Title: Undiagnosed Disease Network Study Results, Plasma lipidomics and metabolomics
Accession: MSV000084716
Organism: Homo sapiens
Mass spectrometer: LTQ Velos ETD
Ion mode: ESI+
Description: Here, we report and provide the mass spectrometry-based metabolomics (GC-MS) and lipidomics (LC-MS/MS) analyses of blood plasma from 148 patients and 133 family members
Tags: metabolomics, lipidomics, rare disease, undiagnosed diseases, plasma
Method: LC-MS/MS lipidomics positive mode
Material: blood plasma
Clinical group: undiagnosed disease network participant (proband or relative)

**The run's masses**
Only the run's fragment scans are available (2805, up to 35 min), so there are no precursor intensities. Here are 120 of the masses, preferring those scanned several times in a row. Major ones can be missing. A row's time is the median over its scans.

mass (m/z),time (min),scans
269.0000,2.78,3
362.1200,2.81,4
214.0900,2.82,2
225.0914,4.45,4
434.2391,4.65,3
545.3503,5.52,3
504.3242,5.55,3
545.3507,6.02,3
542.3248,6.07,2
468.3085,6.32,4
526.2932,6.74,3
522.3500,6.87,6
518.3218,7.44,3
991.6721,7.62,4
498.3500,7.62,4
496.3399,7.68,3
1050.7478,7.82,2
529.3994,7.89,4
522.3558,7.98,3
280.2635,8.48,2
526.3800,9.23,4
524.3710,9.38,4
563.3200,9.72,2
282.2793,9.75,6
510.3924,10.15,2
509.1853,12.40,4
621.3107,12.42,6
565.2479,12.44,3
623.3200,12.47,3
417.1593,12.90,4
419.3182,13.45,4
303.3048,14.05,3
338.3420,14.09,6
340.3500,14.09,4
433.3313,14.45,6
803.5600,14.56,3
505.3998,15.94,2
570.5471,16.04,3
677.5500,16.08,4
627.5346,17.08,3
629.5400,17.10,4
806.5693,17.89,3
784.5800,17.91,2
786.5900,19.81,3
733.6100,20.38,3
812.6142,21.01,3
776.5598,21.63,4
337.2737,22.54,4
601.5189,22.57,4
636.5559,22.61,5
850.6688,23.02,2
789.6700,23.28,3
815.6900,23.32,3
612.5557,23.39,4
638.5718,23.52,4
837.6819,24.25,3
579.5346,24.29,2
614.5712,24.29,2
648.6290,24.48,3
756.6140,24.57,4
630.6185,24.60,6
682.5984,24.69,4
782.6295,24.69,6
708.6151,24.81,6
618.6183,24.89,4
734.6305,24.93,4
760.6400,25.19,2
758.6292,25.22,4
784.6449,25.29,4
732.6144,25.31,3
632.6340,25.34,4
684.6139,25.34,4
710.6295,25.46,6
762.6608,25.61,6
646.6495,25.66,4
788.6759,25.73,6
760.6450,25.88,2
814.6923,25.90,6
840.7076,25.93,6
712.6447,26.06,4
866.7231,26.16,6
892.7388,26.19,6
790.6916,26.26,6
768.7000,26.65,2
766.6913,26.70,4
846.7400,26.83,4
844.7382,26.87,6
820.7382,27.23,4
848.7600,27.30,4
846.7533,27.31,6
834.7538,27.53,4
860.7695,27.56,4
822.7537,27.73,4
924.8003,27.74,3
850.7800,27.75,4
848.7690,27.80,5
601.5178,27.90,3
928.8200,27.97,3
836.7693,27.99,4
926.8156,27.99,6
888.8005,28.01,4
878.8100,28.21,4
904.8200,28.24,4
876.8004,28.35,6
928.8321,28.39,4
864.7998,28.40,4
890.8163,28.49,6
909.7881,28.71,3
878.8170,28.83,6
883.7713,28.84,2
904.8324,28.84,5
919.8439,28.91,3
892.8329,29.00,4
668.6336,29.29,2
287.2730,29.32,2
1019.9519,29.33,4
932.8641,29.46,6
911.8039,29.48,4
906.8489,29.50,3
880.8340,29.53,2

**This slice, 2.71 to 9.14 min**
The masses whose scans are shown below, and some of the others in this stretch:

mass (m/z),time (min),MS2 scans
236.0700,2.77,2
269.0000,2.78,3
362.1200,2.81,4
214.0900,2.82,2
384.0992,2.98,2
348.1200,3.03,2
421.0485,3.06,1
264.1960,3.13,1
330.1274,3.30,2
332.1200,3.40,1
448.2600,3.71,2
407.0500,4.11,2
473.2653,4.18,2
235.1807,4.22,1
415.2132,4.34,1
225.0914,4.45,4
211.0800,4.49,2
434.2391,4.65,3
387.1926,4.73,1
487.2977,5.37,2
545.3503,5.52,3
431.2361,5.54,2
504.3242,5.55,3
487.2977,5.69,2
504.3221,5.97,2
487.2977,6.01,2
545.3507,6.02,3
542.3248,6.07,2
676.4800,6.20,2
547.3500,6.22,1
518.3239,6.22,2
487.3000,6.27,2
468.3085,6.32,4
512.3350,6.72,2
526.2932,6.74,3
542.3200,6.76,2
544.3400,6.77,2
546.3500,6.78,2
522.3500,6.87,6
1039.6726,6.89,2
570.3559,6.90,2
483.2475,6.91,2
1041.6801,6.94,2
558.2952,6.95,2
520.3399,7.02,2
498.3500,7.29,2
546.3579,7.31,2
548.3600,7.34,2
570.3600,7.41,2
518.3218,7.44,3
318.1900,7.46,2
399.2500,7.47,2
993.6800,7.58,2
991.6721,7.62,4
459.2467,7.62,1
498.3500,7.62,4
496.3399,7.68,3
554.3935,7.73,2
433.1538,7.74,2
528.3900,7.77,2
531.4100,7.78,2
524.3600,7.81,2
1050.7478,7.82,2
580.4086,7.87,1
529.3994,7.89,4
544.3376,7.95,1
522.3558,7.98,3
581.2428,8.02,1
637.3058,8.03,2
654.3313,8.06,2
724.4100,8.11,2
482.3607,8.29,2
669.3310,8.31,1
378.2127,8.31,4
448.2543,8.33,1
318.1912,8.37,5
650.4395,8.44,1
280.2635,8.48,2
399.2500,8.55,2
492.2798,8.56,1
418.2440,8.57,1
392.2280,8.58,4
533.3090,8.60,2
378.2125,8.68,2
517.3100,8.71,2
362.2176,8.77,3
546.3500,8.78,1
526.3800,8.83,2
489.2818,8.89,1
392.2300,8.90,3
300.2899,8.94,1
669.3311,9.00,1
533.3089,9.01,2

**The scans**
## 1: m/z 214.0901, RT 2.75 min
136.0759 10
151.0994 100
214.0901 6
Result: C10H16NO2S+; most likely C10H15NO2S as [M+H]+. No structure assigned. Estimated probability 0.96.
Structure candidates for C10H15NO2S [M+H]+, most likely first:
- 0.15 4-methoxy-3,5-dimethyl-2-(methylsulfinylmethyl)pyridine, COc1c(C)cnc(CS(C)=O)c1C
- 0.85 other
Assigned peaks:
- m/z 136.0759 C8H10NO+ (loss of C2H6OS)
- m/z 151.0994 C9H13NO+•
- m/z 214.0901 C10H16NO2S+ (precursor)

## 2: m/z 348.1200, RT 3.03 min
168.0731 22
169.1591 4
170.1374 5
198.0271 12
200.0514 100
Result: Ranked ion formulas (unconfirmed): C19H17F3NO2+ 0.09. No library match.

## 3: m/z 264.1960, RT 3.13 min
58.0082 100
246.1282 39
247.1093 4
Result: Ion formula probably C16H26NO2+. Some main peaks are unassigned, so the spectrum may be mixed.

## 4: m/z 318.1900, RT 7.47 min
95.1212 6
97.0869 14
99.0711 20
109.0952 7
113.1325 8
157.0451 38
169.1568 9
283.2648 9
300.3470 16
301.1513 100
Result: Ion formula C15H28NO6+; adduct and structure open. This scan alone may not settle the call.

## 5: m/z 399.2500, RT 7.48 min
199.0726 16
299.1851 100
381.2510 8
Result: Ion formula C18H40O7P+; adduct and structure open. This scan alone may not settle the call.

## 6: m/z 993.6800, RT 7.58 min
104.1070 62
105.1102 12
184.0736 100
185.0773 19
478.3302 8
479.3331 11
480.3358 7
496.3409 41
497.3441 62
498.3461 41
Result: Ion formula probably C48H101N2O14P2+. What was isolated is the M+2 isotope of that ion. Estimated probability 0.74.

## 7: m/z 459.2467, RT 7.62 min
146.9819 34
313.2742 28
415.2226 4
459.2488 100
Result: Tentatively C=COP(=O)(O)OCC(O)COC(=O)CCCCCCCCCCCCCCC or a related isomer (C21H41O7P, [M+Na]+). Estimated probability 0.51.
Structure candidates for C21H41O7P [M+Na]+, most likely first:
- 0.25 C=COP(=O)(O)OCC(O)COC(=O)CCCCCCCCCCCCCCC
- 0.10 CCCCCCCCCCCCCCCC(=O)OCC(O)COP1(=O)OCCO1 (in silico)
- 0.65 other
Assigned peaks:
- m/z 146.9819 C2H5NaO4P+
- m/z 313.2742 C19H37O3+ (loss of C2H4NaO4P)
- m/z 415.2226 C19H37NaO6P+ (loss of C2H4O)
- m/z 459.2488 C21H41NaO7P+ (precursor)

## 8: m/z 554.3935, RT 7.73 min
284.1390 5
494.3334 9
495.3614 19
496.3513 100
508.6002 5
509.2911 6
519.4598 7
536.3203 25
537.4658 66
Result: Ion formula probably C26H57N3O7P+. This scan alone may not settle the call.

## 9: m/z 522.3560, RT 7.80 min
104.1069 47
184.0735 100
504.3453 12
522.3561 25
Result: Level 3: LPC 18:1 | C26H52NO7P | [M+H]+.
Assigned peaks:
- m/z 104.1069 C5H14NO+
- m/z 184.0735 C5H15NO4P+
- m/z 504.3453 C26H51NO6P+ (loss of H2O)
- m/z 522.3561 C26H53NO7P+ (precursor)

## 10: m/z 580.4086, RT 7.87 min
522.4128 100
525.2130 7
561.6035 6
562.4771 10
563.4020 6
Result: Ion formula probably C28H59N3O7P+. This scan alone may not settle the call.

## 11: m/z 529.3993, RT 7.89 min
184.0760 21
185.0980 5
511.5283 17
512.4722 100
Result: Ion formula probably C32H53N2O4+. This scan alone may not settle the call. Some main peaks are unassigned, so the spectrum may be mixed.

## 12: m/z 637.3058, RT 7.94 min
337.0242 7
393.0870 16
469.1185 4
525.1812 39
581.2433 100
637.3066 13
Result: Ion formula probably C33H51O8P2+. Another ion of the same compound would help confirm this. Estimated probability 0.71.
Assigned peaks:
- m/z 337.0242 C11H15O8P2+
- m/z 393.0870 C15H23O8P2+
- m/z 469.1185 C21H27O8P2+ (loss of C12H24)
- m/z 525.1812 C25H35O8P2+ (loss of C8H16)
- m/z 581.2433 C29H43O8P2+ (loss of C4H8)
- m/z 637.3066 C33H51O8P2+ (precursor)

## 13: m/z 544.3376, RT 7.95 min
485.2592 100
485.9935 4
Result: Elutes with scan 9, and the two masses fit one molecule, C26H52NO7P, as [M+H]+ there and [M+Na]+ here. So this ion is probably C26H52NNaO7P+.

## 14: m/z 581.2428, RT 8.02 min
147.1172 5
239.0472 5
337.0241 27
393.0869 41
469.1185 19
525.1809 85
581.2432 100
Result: Precursor loses C4H8 to 525.1809. Fragments with one fitting formula: 147.1172 C11H15+. Ranked ion formulas (unconfirmed): C30H37N4O6S+ 0.09. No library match.

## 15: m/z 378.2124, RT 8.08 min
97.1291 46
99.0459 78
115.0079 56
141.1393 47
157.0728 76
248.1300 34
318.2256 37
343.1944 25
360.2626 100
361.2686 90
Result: Fragments with one fitting formula: 141.1393 C8H17N2+. No confident formula. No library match.

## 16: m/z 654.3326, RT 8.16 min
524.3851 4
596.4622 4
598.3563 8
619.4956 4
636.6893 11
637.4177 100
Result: Ion formula probably C33H54NO8P2+. This scan alone may not settle the call. Some main peaks are unassigned, so the spectrum may be mixed.

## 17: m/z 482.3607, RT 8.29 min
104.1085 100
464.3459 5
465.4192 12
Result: Ion formula C24H53NO6P+; adduct and structure open. This scan alone may not settle the call.

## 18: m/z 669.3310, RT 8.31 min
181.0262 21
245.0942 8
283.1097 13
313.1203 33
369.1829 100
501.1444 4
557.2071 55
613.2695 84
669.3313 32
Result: Precursor loses C4H8 to 613.2695. Ranked ion formulas (unconfirmed): C41H46N2NaO5+ 0.16. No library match.

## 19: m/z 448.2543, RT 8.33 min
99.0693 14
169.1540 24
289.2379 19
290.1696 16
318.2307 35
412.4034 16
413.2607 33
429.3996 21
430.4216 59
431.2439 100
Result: No confident formula. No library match.

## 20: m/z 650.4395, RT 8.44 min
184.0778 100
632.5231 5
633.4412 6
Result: Ion formula probably C33H65NO9P+. Some main peaks are unassigned, so the spectrum may be mixed.

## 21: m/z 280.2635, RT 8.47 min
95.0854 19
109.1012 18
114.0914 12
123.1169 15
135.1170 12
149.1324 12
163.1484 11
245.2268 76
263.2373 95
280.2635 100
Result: C18H34NO+; most likely C18H33NO as [M+H]+. No structure assigned. Estimated probability 0.88.
Assigned peaks:
- m/z 95.0854 C7H11+ (loss of C11H23NO)
- m/z 109.1012 C8H13+ (loss of C10H21NO)
- m/z 114.0914 C6H12NO+ (loss of C12H22)
- m/z 123.1169 C9H15+ (loss of C9H19NO)
- m/z 135.1170 C10H15+ (loss of C8H19NO)
- m/z 149.1324 C11H17+ (loss of C7H17NO)
- m/z 163.1484 C12H19+ (loss of C6H15NO)
- m/z 245.2268 C18H29+ (loss of H2O + NH3)
- m/z 263.2373 C18H31O+ (loss of NH3)
- m/z 280.2635 C18H34NO+ (precursor)

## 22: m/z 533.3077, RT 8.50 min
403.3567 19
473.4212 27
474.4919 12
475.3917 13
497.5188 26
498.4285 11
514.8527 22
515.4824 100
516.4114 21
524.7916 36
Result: Ion formula probably C28H46NaO8+. This scan alone may not settle the call.

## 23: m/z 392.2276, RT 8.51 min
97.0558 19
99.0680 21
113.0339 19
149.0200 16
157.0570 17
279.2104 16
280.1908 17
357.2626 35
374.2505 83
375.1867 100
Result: Ion formula probably C18H34NO8+. This scan alone may not settle the call.

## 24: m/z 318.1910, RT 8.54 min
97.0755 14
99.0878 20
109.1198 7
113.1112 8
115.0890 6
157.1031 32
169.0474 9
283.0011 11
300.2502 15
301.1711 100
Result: Ion formula probably C15H28NO6+. This scan alone may not settle the call. Some main peaks are unassigned, so the spectrum may be mixed.

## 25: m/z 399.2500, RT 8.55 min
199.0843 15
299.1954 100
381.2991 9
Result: Ion formula C18H40O7P+; adduct and structure open. This scan alone may not settle the call.

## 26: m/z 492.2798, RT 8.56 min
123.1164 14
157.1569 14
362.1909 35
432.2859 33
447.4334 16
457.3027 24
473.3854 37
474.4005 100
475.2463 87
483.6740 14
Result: Ion formula probably C23H42NO10+. This scan alone may not settle the call.

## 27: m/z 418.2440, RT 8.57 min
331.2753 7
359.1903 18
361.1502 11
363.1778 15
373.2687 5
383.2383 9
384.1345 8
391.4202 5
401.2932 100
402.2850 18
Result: Ion formula probably C20H36NO8+. This scan alone may not settle the call. Some main peaks are unassigned, so the spectrum may be mixed.

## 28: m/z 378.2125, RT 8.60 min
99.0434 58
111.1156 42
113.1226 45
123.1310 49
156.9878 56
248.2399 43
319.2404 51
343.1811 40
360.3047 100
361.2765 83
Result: Ion formula probably C17H32NO8+. This scan alone may not settle the call.

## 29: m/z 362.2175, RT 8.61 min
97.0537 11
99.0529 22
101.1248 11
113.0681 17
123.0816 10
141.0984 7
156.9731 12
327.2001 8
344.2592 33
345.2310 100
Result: Ion formula C17H32NO7+; adduct and structure open. This scan alone may not settle the call.

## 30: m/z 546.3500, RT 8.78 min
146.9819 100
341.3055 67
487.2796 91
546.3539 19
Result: Probably LPC 18:0, C26H54NO7P, as [M+Na]+. Estimated probability 0.74.
Assigned peaks:
- m/z 146.9819 C2H5NaO4P+
- m/z 341.3055 C21H41O3+
- m/z 487.2796 C23H45NaO7P+ (loss of C3H9N)
- m/z 546.3539 C26H54NNaO7P+ (precursor)

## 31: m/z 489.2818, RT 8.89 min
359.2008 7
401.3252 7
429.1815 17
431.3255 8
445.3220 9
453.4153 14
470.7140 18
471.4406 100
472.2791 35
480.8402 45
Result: Ion formula probably C26H42NaO7+. This scan alone may not settle the call.

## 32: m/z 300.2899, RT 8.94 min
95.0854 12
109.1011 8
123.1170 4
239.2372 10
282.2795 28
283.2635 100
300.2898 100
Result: Likely Palmitoylethanolamide, CCCCCCCCCCCCCCCC(=O)NCCO or a close isomer (C18H37NO2, [M+H]+). Estimated probability 0.75. Likely class: Organonitrogen compounds.
Assigned peaks:
- m/z 95.0854 C7H11+
- m/z 109.1011 C8H13+
- m/z 123.1170 C9H15+
- m/z 239.2372 C16H31O+ (loss of C2H7NO)
- m/z 282.2795 C18H36NO+ (loss of H2O)
- m/z 283.2635 C18H35O2+ (loss of NH3)
- m/z 300.2898 C18H38NO2+ (precursor)

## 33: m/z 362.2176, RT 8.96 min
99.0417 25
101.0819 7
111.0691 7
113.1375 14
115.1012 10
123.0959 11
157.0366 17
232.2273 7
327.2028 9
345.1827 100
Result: Ion formula C17H32NO7+; adduct and structure open. This scan alone may not settle the call.

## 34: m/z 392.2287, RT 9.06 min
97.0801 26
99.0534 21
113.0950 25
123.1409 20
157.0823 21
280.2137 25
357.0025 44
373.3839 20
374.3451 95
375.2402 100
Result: Ion formula probably C18H34NO8+. This scan alone may not settle the call.

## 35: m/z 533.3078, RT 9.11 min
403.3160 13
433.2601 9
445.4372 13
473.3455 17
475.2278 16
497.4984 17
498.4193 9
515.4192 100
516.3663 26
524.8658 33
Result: Ion formula probably C28H46NaO8+. This scan alone may not settle the call.

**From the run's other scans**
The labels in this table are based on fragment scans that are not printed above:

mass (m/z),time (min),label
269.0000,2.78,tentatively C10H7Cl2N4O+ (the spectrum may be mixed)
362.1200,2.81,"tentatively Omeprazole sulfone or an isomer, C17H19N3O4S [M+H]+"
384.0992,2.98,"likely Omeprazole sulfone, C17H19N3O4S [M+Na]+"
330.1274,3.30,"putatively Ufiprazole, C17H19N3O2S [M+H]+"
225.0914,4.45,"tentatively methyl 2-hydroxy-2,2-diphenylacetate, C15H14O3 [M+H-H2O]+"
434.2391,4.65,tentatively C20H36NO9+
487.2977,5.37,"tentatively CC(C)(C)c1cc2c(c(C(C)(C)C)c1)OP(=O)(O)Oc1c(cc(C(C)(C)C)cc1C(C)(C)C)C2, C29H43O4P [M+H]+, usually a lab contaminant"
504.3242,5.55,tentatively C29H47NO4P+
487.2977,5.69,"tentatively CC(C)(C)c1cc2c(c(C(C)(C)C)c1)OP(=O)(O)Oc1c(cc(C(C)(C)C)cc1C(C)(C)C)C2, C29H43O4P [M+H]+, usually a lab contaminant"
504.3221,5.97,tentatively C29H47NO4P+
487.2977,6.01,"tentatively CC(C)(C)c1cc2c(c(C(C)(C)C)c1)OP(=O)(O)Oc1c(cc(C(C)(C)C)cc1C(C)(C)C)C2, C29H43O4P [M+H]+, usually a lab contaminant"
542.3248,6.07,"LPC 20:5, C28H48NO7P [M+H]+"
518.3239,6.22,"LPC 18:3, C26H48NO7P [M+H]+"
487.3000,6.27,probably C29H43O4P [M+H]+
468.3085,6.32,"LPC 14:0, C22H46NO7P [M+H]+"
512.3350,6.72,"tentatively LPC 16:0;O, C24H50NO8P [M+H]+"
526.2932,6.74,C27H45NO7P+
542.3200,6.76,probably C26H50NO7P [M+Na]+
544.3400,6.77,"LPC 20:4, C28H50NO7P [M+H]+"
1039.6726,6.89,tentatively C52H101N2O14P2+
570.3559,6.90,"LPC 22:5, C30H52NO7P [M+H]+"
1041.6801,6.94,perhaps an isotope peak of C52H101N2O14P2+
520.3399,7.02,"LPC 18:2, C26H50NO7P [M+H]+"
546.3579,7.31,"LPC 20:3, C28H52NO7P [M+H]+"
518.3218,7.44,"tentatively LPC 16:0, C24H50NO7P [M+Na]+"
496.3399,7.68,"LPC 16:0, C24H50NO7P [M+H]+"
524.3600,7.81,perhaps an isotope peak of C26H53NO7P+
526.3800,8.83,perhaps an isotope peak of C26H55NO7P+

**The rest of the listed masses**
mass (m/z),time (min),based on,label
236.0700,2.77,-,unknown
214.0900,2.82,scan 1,probably C10H15NO2S [M+H]+
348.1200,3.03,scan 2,unknown
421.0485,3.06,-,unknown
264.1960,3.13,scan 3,tentatively C16H26NO2+ (the spectrum may be mixed)
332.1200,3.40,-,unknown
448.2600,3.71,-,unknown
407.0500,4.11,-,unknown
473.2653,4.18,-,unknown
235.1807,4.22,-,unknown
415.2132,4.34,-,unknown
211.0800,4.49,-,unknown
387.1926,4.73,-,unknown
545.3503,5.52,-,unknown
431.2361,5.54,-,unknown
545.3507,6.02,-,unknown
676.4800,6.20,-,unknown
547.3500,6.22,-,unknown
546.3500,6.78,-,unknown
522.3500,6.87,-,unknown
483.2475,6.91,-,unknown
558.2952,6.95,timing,probably [M+K]+ of the molecule that gives 520.3399 (LPC 18:2)
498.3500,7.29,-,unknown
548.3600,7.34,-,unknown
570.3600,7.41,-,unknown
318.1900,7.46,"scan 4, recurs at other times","probably C15H28NO6+ (perhaps background, or a peak's tail)"
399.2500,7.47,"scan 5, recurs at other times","probably C18H40O7P+ (perhaps background, or a peak's tail)"
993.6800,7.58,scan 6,perhaps an isotope peak of C48H101N2O14P2+
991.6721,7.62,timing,probably [2M+H]+ of the molecule that gives 496.3399 (LPC 16:0)
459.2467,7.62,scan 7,"tentatively C=COP(=O)(O)OCC(O)COC(=O)CCCCCCCCCCCCCCC or an isomer, C21H41O7P [M+Na]+"
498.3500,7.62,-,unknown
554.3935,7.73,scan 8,tentatively C26H57N3O7P+
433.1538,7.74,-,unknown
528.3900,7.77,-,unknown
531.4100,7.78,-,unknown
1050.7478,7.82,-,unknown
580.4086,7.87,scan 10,tentatively C28H59N3O7P+
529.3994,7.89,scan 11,tentatively C32H53N2O4+ (the spectrum may be mixed)
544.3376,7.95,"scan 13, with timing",probably [M+Na]+ of the molecule that gives 522.3558 (LPC 18:1)
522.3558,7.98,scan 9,"LPC 18:1, C26H52NO7P [M+H]+"
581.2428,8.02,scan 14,unknown
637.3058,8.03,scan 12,tentatively C33H51O8P2+
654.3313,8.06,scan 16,tentatively C33H54NO8P2+ (the spectrum may be mixed)
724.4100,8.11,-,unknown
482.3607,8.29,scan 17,probably C24H53NO6P+
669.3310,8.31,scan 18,unknown
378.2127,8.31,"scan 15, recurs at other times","unknown (perhaps background, or a peak's tail)"
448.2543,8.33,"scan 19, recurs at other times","unknown (perhaps background, or a peak's tail)"
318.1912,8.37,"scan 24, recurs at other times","tentatively C15H28NO6+ (the spectrum may be mixed) (perhaps background, or a peak's tail)"
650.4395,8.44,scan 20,tentatively C33H65NO9P+ (the spectrum may be mixed)
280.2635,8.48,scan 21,probably C18H33NO [M+H]+
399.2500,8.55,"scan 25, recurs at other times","probably C18H40O7P+ (perhaps background, or a peak's tail)"
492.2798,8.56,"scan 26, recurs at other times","tentatively C23H42NO10+ (perhaps background, or a peak's tail)"
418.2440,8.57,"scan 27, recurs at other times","tentatively C20H36NO8+ (the spectrum may be mixed) (perhaps background, or a peak's tail)"
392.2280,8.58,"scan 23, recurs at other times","tentatively C18H34NO8+ (perhaps background, or a peak's tail)"
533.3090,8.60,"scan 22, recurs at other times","tentatively C28H46NaO8+ (perhaps background, or a peak's tail)"
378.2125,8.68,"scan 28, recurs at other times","tentatively C17H32NO8+ (perhaps background, or a peak's tail)"
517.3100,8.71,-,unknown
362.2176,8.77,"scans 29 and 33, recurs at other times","probably C17H32NO7+ (perhaps background, or a peak's tail)"
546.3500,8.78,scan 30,"likely LPC 18:0, C26H54NO7P [M+Na]+"
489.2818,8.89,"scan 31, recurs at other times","tentatively C26H42NaO7+ (perhaps background, or a peak's tail)"
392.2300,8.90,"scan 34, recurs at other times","tentatively C18H34NO8+ (perhaps background, or a peak's tail)"
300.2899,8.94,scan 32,"likely Palmitoylethanolamide or an isomer, C18H37NO2 [M+H]+"
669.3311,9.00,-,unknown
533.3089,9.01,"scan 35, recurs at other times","tentatively C28H46NaO8+ (perhaps background, or a peak's tail)"

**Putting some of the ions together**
- At 7.02 min, 2 masses probably come from one molecule, LPC 18:2 (C26H50NO7P): 520.3399 [M+H]+ and 558.2952 [M+K]+.
- At 7.68 min, 2 masses probably come from one molecule, LPC 16:0 (C24H50NO7P): 496.3399 [M+H]+ and 991.6721 [2M+H]+.
- At 7.98 min, 2 masses probably come from one molecule, LPC 18:1 (C26H52NO7P): 522.3558 [M+H]+ and 544.3376 [M+Na]+.